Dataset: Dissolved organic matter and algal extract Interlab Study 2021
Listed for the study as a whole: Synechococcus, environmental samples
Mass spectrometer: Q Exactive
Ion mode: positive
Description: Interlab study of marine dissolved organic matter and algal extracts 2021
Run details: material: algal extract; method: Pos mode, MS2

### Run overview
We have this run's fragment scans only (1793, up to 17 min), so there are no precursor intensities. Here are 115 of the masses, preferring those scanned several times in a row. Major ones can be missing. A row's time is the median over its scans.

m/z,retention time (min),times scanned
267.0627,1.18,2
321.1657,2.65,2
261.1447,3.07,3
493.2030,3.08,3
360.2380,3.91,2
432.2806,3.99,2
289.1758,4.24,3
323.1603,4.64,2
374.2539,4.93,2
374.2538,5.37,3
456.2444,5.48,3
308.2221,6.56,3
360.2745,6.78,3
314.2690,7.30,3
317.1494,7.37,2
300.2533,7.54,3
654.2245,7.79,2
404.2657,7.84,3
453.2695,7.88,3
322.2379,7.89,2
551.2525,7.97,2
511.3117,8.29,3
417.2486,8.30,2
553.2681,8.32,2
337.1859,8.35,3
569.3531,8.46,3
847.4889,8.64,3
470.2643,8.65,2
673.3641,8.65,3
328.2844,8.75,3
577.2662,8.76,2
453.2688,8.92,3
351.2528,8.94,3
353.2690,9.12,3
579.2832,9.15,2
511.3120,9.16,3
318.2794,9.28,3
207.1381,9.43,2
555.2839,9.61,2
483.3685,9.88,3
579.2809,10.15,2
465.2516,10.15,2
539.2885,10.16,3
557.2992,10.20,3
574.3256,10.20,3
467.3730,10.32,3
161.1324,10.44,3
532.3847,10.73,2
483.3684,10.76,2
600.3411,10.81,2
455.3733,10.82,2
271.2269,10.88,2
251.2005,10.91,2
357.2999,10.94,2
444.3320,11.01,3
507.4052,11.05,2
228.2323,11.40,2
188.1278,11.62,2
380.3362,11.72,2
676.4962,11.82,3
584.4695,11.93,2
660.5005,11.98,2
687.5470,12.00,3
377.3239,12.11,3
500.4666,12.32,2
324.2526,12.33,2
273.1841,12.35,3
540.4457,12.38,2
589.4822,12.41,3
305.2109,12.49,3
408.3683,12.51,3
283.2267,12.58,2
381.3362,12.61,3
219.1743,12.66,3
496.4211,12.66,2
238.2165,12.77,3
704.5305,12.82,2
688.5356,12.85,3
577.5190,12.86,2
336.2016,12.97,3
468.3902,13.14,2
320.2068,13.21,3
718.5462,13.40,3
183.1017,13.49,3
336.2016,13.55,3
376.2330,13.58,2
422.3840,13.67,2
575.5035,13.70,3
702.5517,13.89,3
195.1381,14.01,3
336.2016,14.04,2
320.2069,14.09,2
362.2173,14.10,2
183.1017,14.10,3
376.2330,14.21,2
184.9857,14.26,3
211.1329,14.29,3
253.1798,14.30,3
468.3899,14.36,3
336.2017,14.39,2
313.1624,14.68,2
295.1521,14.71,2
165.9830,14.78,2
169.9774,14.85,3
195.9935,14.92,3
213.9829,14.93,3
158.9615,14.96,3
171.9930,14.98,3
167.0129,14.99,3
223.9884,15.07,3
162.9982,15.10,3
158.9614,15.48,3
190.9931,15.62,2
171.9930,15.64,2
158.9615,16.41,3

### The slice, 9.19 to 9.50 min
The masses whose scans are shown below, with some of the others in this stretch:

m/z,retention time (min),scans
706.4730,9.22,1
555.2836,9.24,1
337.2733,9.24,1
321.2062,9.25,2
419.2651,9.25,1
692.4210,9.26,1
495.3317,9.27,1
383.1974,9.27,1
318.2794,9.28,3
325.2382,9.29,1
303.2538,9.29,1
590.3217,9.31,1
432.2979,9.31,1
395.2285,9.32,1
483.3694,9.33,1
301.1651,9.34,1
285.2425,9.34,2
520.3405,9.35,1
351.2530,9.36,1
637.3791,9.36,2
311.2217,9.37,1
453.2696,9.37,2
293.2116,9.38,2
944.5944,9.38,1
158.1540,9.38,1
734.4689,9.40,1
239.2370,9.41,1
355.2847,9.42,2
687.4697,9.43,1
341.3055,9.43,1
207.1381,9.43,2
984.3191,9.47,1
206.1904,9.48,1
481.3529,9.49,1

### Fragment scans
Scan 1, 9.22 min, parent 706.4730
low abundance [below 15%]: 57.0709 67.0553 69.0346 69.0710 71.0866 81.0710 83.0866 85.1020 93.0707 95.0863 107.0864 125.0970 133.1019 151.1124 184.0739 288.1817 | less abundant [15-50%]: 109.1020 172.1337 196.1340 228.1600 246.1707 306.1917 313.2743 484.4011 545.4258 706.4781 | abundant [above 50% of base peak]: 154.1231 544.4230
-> Ion C36H68NO12+, likely [M+H]+ of C36H67NO12; structure open.
Assigned peaks:
  57.0709 C4H9+
  67.0553 C5H7+
  69.0346 C4H5O+
  69.0710 C5H9+
  71.0866 C5H11+
  81.0710 C6H9+
  83.0866 C6H11+
  85.1020 C6H13+
  93.0707 C7H9+
  95.0863 C7H11+
  107.0864 C8H11+
  109.1020 C8H13+
  151.1124 C10H15O+
  154.1231 C9H16NO+
  172.1337 C9H18NO2+
  196.1340 C11H18NO2+
  228.1600 C12H22NO3+
  246.1707 C12H24NO4+
  288.1817 C14H26NO5+
  484.4011 C28H54NO5+
  544.4230 C30H58NO7+
  706.4781 precursor

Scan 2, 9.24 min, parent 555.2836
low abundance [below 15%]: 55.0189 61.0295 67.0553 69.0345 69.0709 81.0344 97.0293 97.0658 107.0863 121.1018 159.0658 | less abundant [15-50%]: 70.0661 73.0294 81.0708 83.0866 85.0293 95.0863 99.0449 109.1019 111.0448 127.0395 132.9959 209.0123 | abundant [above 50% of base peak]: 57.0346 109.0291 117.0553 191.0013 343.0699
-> Small ions: 127.0395 C6H7O3+, 117.0553 C5H9O3+, 111.0448 C6H7O2+, 109.1019 C8H13+, 109.0291 C6H5O2+, 107.0863 C8H11+, 99.0449 C5H7O2+, 97.0658 C6H9O+, 97.0293 C5H5O2+, 95.0863 C7H11+, 85.0293 C4H5O2+, 83.0866 C6H11+, 81.0708 C6H9+, 81.0344 C5H5O+, 73.0294 C3H5O2+, 70.0661 C4H8N+, 69.0709 C5H9+, 69.0345 C4H5O+, 67.0553 C5H7+.

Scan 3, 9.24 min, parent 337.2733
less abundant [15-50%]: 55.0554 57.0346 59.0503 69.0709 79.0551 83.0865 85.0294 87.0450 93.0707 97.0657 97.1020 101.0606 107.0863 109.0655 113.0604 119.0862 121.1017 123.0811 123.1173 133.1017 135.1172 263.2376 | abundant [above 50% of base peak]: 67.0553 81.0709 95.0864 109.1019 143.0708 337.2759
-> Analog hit: FA 18:2 | [M+H]+ | delta +56.0262 | +C3H4O. (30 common, 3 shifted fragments) So [M+H]+ of C21H36O3. The formula is firmer than the structure.
Assigned peaks:
  55.0554 C4H7+
  59.0503 C3H7O+
  67.0553 C5H7+
  69.0709 C5H9+
  79.0551 C6H7+
  81.0709 C6H9+
  83.0865 C6H11+
  93.0707 C7H9+
  95.0864 C7H11+
  97.0657 C6H9O+
  97.1020 C7H13+
  107.0863 C8H11+
  109.0655 C7H9O+
  109.1019 C8H13+
  119.0862 C9H11+
  337.2759 precursor

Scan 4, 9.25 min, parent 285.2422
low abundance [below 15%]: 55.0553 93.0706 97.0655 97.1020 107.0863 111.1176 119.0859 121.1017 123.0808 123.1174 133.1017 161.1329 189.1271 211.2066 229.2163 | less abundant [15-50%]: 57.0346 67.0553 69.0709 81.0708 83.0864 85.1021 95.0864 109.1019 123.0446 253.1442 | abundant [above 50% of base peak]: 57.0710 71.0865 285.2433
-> A weak lead: MG 14:0, C17H34O4, [M+H-H2O]+.
Assigned peaks:
  55.0553 C4H7+
  57.0346 C3H5O+
  57.0710 C4H9+
  67.0553 C5H7+
  69.0709 C5H9+
  71.0865 C5H11+
  81.0708 C6H9+
  83.0864 C6H11+
  85.1021 C6H13+
  93.0706 C7H9+
  95.0864 C7H11+
  97.0655 C6H9O+
  97.1020 C7H13+
  107.0863 C8H11+
  109.1019 C8H13+
  111.1176 C8H15+
  119.0859 C9H11+
  211.2066 C14H27O+ loss of C3H6O2
  285.2433 precursor

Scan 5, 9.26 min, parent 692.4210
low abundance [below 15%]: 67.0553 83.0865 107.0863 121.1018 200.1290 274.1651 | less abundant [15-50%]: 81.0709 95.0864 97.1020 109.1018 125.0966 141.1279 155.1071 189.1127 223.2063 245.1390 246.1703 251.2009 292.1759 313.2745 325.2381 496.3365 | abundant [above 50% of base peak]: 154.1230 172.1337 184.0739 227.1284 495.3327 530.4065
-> Small ions: 109.1018 C8H13+, 107.0863 C8H11+, 97.1020 C7H13+, 95.0864 C7H11+, 83.0865 C6H11+, 81.0709 C6H9+, 67.0553 C5H7+.

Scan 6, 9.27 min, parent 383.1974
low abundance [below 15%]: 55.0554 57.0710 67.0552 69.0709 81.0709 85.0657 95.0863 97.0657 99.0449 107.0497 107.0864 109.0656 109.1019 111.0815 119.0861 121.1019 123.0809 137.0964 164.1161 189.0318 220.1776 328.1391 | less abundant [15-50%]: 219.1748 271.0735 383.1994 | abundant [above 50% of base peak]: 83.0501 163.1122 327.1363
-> Losses from the precursor: C4H8 to 327.1363. Small ions: 109.1019 C8H13+, 109.0656 C7H9O+, 107.0864 C8H11+, 107.0497 C7H7O+, 97.0657 C6H9O+, 95.0863 C7H11+, 83.0501 C5H7O+, 81.0709 C6H9+, 69.0709 C5H9+, 67.0552 C5H7+. Candidate ion formulas, none certain: C22H27N2O4+ 0.10.

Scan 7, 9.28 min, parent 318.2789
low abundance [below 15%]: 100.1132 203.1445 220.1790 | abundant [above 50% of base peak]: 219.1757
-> Ion formula C21H36NO+; adduct and structure open.
Assigned peaks:
  100.1132 C6H14N+
  219.1757 C15H23O+ loss of C6H13N

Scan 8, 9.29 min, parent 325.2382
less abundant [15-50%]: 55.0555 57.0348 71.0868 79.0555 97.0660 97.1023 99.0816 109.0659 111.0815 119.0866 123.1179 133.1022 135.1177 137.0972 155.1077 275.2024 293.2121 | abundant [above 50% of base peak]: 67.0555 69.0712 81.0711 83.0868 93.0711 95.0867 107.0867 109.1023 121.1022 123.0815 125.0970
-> Small ions: 155.1077 C9H15O2+, 119.0866 C9H11+, 111.0815 C7H11O+, 109.1023 C8H13+, 109.0659 C7H9O+, 107.0867 C8H11+, 99.0816 C6H11O+, 97.1023 C7H13+, 97.0660 C6H9O+, 95.0867 C7H11+, 93.0711 C7H9+.

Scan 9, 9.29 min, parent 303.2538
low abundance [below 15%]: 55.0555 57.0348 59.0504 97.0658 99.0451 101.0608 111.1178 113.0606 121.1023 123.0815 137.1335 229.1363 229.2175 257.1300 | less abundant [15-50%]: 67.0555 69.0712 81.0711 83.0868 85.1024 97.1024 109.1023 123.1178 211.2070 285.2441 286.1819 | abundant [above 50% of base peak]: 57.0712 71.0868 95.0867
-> Appears at about the same time as scan 4, and together they fit one molecule, C17H34O4, as [M+H-H2O]+ there and [M+H]+ here. A weak lead: MG 14:0, C17H34O4, [M+H]+.
Assigned peaks:
  55.0555 C4H7+
  57.0348 C3H5O+
  57.0712 C4H9+
  59.0504 C3H7O+
  67.0555 C5H7+
  69.0712 C5H9+
  71.0868 C5H11+
  81.0711 C6H9+
  83.0868 C6H11+
  85.1024 C6H13+
  95.0867 C7H11+
  97.0658 C6H9O+
  97.1024 C7H13+
  99.0451 C5H7O2+
  101.0608 C5H9O2+
  109.1023 C8H13+
  111.1178 C8H15+
  113.0606 C6H9O2+
  137.1335 C10H17+
  211.2070 C14H27O+ loss of C3H8O3
  229.2175 C14H29O2+ loss of C3H6O2
  285.2441 C17H33O3+ loss of H2O

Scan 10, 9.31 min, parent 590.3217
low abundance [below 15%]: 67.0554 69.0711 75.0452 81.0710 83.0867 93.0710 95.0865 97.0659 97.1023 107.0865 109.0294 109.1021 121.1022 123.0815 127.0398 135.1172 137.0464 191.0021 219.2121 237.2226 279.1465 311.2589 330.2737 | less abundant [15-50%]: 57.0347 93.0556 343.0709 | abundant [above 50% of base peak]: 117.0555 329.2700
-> Ion C25H52NO12S+, likely [M+NH4]+ of C25H48O12S; structure open.
Assigned peaks:
  57.0347 C3H5O+
  67.0554 C5H7+
  69.0711 C5H9+
  75.0452 C3H7O2+
  81.0710 C6H9+
  83.0867 C6H11+
  93.0556 C3H9O3+
  93.0710 C7H9+
  95.0865 C7H11+
  97.0659 C6H9O+
  97.1023 C7H13+
  107.0865 C8H11+
  109.0294 C6H5O2+
  109.1021 C8H13+
  117.0555 C5H9O3+
  127.0398 C6H7O3+
  191.0021 C6H7O5S+
  219.2121 C16H27+
  237.2226 C16H29O+
  279.1465 C12H23O7+
  311.2589 C19H35O3+
  329.2700 C19H37O4+

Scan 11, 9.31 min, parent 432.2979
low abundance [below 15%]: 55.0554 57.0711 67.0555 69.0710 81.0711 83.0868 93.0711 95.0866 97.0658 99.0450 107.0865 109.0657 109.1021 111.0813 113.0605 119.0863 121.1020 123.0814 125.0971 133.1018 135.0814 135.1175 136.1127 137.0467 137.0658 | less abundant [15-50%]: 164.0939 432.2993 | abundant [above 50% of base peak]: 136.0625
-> Ion C23H38N5O3+, likely [M+H]+ of C23H37N5O3; structure open.
Ranked candidates for C23H37N5O3 [M+H]+:
  O=C(O)CCCCCCCCCCCCCCCCC(=O)Nc1ncnc2nc[nH]c12 (in silico) 0.14
  10-(6-aminopurin-9-yl)-8-oxooctadecanoic acid, CCCCCCCCC(CC(=O)CCCCCCC(=O)O)n1cnc2c(N)ncnc21 0.11
  9-(6-aminopurin-9-yl)-8-oxooctadecanoic acid, CCCCCCCCCC(C(=O)CCCCCCC(=O)O)n1cnc2c(N)ncnc21 0.07
  none of these 0.68
Assigned peaks:
  81.0711 C6H9+
  95.0866 C7H11+
  97.0658 C6H9O+
  107.0865 C8H11+
  109.1021 C8H13+
  136.0625 C5H6N5+
  136.1127 C9H14N+
  137.0467 C5H5N4O+
  164.0939 C7H10N5+
  432.2993 precursor

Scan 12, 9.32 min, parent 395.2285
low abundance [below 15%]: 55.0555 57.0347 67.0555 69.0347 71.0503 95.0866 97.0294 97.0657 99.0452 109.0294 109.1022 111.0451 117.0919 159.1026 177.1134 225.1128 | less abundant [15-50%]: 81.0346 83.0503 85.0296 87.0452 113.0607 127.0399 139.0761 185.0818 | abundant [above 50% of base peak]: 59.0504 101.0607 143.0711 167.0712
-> Best ion formula, uncertain: C18H35O9+.
Assigned peaks:
  55.0555 C4H7+
  57.0347 C3H5O+
  59.0504 C3H7O+
  67.0555 C5H7+
  69.0347 C4H5O+
  71.0503 C4H7O+
  81.0346 C5H5O+
  83.0503 C5H7O+
  85.0296 C4H5O2+
  87.0452 C4H7O2+
  95.0866 C7H11+
  97.0294 C5H5O2+
  97.0657 C6H9O+
  99.0452 C5H7O2+
  101.0607 C5H9O2+
  109.0294 C6H5O2+
  109.1022 C8H13+
  111.0451 C6H7O2+
  113.0607 C6H9O2+
  117.0919 C6H13O2+
  127.0399 C6H7O3+
  139.0761 C8H11O2+
  143.0711 C7H11O3+
  159.1026 C8H15O3+
  167.0712 C9H11O3+
  177.1134 C8H17O4+
  185.0818 C9H13O4+

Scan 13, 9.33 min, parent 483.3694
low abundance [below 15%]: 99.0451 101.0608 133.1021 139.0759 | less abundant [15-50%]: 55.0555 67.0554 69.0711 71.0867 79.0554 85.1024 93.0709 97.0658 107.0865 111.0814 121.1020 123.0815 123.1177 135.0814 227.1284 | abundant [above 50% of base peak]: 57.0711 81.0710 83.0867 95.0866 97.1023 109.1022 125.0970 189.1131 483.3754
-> Small ions: 135.0814 C9H11O+, 111.0814 C7H11O+, 109.1022 C8H13+, 107.0865 C8H11+, 101.0608 C5H9O2+, 99.0451 C5H7O2+, 97.1023 C7H13+, 97.0658 C6H9O+, 95.0866 C7H11+, 93.0709 C7H9+, 85.1024 C6H13+, 83.0867 C6H11+, 81.0710 C6H9+, 79.0554 C6H7+. Candidate ion formulas, none certain: C28H51O6+ 0.26.

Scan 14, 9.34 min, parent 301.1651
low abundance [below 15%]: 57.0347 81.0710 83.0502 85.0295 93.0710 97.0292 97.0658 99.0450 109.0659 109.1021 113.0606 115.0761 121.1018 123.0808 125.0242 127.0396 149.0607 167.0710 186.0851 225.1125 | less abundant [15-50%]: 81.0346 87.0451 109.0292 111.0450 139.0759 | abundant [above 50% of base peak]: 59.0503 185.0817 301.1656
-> Ion C15H25O6+, likely [M+H]+ of C15H24O6; structure open.
Ranked candidates for C15H24O6 [M+H]+:
  CC1(C)OC2C3OC(C)(C)OC3C3OC(C)(C)OC3C2O1 0.14
  C=CCOCC1OC2OC(C)(C)OC2C2OC(C)(C)OC12 0.04
  none of these 0.82
Assigned peaks:
  57.0347 C3H5O+
  59.0503 C3H7O+
  81.0346 C5H5O+
  81.0710 C6H9+
  83.0502 C5H7O+
  85.0295 C4H5O2+
  87.0451 C4H7O2+
  93.0710 C7H9+
  97.0292 C5H5O2+
  97.0658 C6H9O+
  99.0450 C5H7O2+
  109.0292 C6H5O2+
  109.0659 C7H9O+
  109.1021 C8H13+
  111.0450 C6H7O2+
  113.0606 C6H9O2+
  115.0761 C6H11O2+
  125.0242 C6H5O3+
  127.0396 C6H7O3+
  139.0759 C8H11O2+
  149.0607 C9H9O2+
  167.0710 C9H11O3+
  185.0817 C9H13O4+
  301.1656 precursor

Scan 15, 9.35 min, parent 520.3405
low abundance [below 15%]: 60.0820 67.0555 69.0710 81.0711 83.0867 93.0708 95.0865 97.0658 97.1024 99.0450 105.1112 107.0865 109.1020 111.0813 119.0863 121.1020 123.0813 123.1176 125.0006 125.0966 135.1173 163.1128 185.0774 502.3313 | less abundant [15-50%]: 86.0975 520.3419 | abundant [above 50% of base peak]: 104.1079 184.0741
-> Fragments are those of a lysophosphatidylcholine. Mass fits LPC 18:2, C26H50NO7P, as [M+H]+.
Assigned peaks:
  60.0820 C3H10N+
  86.0975 C5H12N+
  95.0865 C7H11+
  104.1079 C5H14NO+
  125.0006 C2H6O4P+
  184.0741 C5H15NO4P+
  502.3313 C26H49NO6P+ loss of H2O
  520.3419 precursor

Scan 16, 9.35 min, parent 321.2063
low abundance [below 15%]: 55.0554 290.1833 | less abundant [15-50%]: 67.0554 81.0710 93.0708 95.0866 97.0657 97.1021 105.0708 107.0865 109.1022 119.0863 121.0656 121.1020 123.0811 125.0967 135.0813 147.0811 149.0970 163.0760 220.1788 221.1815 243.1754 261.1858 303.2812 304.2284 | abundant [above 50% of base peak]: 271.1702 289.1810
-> Ion C19H29O4+, likely [M+H]+ of C19H28O4; structure open.
Ranked candidates for C19H28O4 [M+H]+:
  CCC1=C(C=CC(=O)CCCCCCCC(=O)OC)CCC1=O 0.17
  none of these 0.83
Assigned peaks:
  55.0554 C4H7+
  67.0554 C5H7+
  81.0710 C6H9+
  93.0708 C7H9+
  95.0866 C7H11+
  97.0657 C6H9O+
  97.1021 C7H13+
  105.0708 C8H9+
  107.0865 C8H11+
  109.1022 C8H13+
  119.0863 C9H11+
  121.0656 C8H9O+
  135.0813 C9H11O+
  147.0811 C10H11O+
  149.0970 C10H13O+
  163.0760 C10H11O2+
  243.1754 C17H23O+ loss of C2H6O3
  261.1858 C17H25O2+ loss of C2H4O2
  271.1702 C18H23O2+
  289.1810 C18H25O3+ loss of CH4O

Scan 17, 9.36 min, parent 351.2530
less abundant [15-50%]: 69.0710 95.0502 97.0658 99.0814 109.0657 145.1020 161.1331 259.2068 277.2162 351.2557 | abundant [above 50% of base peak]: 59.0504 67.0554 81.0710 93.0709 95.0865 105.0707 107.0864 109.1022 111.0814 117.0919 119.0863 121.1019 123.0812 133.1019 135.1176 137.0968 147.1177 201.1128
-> Ion C21H35O4+, likely [M+H]+ of C21H34O4; structure open.
Assigned peaks:
  59.0504 C3H7O+
  67.0554 C5H7+
  69.0710 C5H9+
  81.0710 C6H9+
  93.0709 C7H9+
  95.0502 C6H7O+
  95.0865 C7H11+
  97.0658 C6H9O+
  99.0814 C6H11O+
  105.0707 C8H9+
  107.0864 C8H11+
  109.0657 C7H9O+
  109.1022 C8H13+
  111.0814 C7H11O+
  117.0919 C6H13O2+
  119.0863 C9H11+
  145.1020 C11H13+
  147.1177 C11H15+
  161.1331 C12H17+
  201.1128 C10H17O4+
  259.2068 C18H27O+ loss of C3H8O3
  351.2557 precursor

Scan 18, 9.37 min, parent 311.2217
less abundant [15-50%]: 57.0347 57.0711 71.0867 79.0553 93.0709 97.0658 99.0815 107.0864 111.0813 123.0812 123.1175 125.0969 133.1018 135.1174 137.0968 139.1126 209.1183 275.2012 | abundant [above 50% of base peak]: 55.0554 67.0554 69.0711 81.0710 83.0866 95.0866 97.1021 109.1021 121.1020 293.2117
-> Ion formula C18H31O4+; adduct and structure open.
Assigned peaks:
  55.0554 C4H7+
  57.0347 C3H5O+
  57.0711 C4H9+
  67.0554 C5H7+
  69.0711 C5H9+
  71.0867 C5H11+
  79.0553 C6H7+
  81.0710 C6H9+
  83.0866 C6H11+
  93.0709 C7H9+
  95.0866 C7H11+
  97.0658 C6H9O+
  97.1021 C7H13+
  99.0815 C6H11O+
  107.0864 C8H11+
  109.1021 C8H13+
  111.0813 C7H11O+
  139.1126 C9H15O+
  209.1183 C12H17O3+
  275.2012 C18H27O2+ loss of 2 H2O

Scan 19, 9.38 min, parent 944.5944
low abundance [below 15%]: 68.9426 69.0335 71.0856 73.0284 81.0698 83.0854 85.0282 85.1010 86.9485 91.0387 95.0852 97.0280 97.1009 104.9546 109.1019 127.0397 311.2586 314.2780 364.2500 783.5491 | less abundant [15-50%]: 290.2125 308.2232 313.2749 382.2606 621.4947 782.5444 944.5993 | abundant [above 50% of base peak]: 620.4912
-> Losses from the precursor: C6H10O5 to 782.5444, C12H20O10 to 620.4912.

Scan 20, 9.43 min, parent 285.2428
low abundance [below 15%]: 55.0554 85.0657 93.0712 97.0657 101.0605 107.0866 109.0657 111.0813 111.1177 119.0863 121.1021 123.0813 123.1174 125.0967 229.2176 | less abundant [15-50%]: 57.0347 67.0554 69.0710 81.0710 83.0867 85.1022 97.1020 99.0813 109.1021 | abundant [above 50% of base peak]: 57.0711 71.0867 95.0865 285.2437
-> A weak lead: MG 14:0, C17H34O4, [M+H-H2O]+.
Assigned peaks:
  55.0554 C4H7+
  57.0347 C3H5O+
  57.0711 C4H9+
  67.0554 C5H7+
  69.0710 C5H9+
  71.0867 C5H11+
  81.0710 C6H9+
  83.0867 C6H11+
  85.0657 C5H9O+
  85.1022 C6H13+
  93.0712 C7H9+
  95.0865 C7H11+
  97.0657 C6H9O+
  97.1020 C7H13+
  99.0813 C6H11O+
  101.0605 C5H9O2+
  107.0866 C8H11+
  109.0657 C7H9O+
  109.1021 C8H13+
  111.0813 C7H11O+
  111.1177 C8H15+
  119.0863 C9H11+
  229.2176 C14H29O2+ loss of C3H4O
  285.2437 precursor

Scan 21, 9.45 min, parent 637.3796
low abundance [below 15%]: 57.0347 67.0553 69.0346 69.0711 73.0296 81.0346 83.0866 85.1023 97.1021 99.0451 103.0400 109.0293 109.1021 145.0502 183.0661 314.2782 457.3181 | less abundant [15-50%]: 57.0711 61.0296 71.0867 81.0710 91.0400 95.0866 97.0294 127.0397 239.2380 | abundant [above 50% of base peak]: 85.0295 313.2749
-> Best ion formula, uncertain: C31H57O13+.
Assigned peaks:
  57.0347 C3H5O+
  57.0711 C4H9+
  61.0296 C2H5O2+
  67.0553 C5H7+
  69.0346 C4H5O+
  69.0711 C5H9+
  71.0867 C5H11+
  73.0296 C3H5O2+
  81.0346 C5H5O+
  81.0710 C6H9+
  83.0866 C6H11+
  85.0295 C4H5O2+
  85.1023 C6H13+
  91.0400 C3H7O3+
  95.0866 C7H11+
  97.0294 C5H5O2+
  97.1021 C7H13+
  99.0451 C5H7O2+
  103.0400 C4H7O3+
  109.0293 C6H5O2+
  109.1021 C8H13+
  127.0397 C6H7O3+
  145.0502 C6H9O4+
  183.0661 C9H11O4+
  239.2380 C16H31O+
  313.2749 C19H37O3+
  457.3181 C25H45O7+

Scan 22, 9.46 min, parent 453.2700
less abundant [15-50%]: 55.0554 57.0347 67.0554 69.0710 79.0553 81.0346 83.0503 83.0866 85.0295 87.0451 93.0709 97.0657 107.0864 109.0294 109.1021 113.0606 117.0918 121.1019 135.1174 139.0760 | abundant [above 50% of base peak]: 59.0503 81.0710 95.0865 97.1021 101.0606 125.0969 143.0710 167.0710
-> Best ion formula, uncertain: C21H41O10+. A better scan would help confirm this.
Assigned peaks:
  55.0554 C4H7+
  57.0347 C3H5O+
  59.0503 C3H7O+
  67.0554 C5H7+
  69.0710 C5H9+
  79.0553 C6H7+
  81.0346 C5H5O+
  81.0710 C6H9+
  83.0503 C5H7O+
  83.0866 C6H11+
  85.0295 C4H5O2+
  87.0451 C4H7O2+
  93.0709 C7H9+
  95.0865 C7H11+
  97.0657 C6H9O+
  97.1021 C7H13+
  101.0606 C5H9O2+
  107.0864 C8H11+
  109.0294 C6H5O2+
  109.1021 C8H13+
  113.0606 C6H9O2+
  117.0918 C6H13O2+
  139.0760 C8H11O2+
  143.0710 C7H11O3+
  167.0710 C9H11O3+

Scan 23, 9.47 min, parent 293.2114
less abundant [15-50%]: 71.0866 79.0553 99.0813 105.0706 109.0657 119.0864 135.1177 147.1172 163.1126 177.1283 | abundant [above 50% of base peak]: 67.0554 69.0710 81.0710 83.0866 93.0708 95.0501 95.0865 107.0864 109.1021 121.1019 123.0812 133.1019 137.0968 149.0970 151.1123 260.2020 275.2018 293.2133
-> Ion formula C18H29O3+; adduct and structure open. May be an in-source fragment.
Assigned peaks:
  67.0554 C5H7+
  69.0710 C5H9+
  71.0866 C5H11+
  79.0553 C6H7+
  81.0710 C6H9+
  83.0866 C6H11+
  93.0708 C7H9+
  95.0501 C6H7O+
  95.0865 C7H11+
  99.0813 C6H11O+
  105.0706 C8H9+
  107.0864 C8H11+
  109.0657 C7H9O+
  109.1021 C8H13+
  119.0864 C9H11+
  147.1172 C11H15+
  149.0970 C10H13O+
  151.1123 C10H15O+
  163.1126 C11H15O+
  177.1283 C12H17O+
  275.2018 C18H27O2+ loss of H2O
  293.2133 precursor

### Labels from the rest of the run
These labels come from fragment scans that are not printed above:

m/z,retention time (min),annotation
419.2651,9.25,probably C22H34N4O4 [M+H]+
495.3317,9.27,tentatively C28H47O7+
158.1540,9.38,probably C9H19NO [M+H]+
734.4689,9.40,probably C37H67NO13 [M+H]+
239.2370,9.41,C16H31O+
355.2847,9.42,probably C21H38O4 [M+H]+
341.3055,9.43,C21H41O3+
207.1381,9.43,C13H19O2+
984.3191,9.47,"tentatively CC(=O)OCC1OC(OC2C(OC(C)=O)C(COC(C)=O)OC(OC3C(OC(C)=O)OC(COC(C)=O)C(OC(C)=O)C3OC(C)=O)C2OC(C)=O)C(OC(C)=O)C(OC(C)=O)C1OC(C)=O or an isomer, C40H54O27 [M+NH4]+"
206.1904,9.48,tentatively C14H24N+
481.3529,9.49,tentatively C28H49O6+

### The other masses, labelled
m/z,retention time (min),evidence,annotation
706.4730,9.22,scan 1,probably C36H67NO12 [M+H]+
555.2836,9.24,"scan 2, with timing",probably [M+H-H2O]+ of the molecule that gives 590.3217 (C25H48O12S)
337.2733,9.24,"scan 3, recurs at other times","probably C21H36O3 [M+H]+ (perhaps background, or a peak's tail)"
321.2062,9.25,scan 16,probably C19H28O4 [M+H]+
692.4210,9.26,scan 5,unlabelled
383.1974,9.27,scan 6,unlabelled
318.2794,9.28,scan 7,C21H36NO+
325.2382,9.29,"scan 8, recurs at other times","unlabelled (perhaps background, or a peak's tail)"
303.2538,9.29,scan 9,"tentatively MG 14:0, C17H34O4 [M+H]+"
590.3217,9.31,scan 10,probably C25H48O12S [M+NH4]+
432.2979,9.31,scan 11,probably C23H37N5O3 [M+H]+
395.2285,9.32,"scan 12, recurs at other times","tentatively C18H35O9+ (perhaps background, or a peak's tail)"
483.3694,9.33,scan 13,unlabelled
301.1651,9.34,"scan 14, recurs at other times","probably C15H24O6 [M+H]+ (perhaps background, or a peak's tail)"
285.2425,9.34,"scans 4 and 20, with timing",probably [M+H-H2O]+ of the molecule that gives 303.2538 (tentatively MG 14:0)
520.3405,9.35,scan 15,"LPC 18:2, C26H50NO7P [M+H]+"
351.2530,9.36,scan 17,probably C21H34O4 [M+H]+
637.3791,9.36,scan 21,tentatively C31H57O13+
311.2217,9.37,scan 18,C18H31O4+
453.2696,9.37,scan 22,tentatively C21H41O10+
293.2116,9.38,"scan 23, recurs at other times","C18H29O3+ (perhaps background, or a peak's tail)"
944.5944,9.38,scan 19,unlabelled
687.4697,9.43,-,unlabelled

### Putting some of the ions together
- At 9.29 min, 2 masses probably come from one molecule, tentatively MG 14:0 (C17H34O4): 303.2538 [M+H]+ and 285.2425 [M+H-H2O]+.
- At 9.31 min, 2 masses probably come from one molecule, C25H48O12S: 590.3217 [M+NH4]+ and 555.2836 [M+H-H2O]+.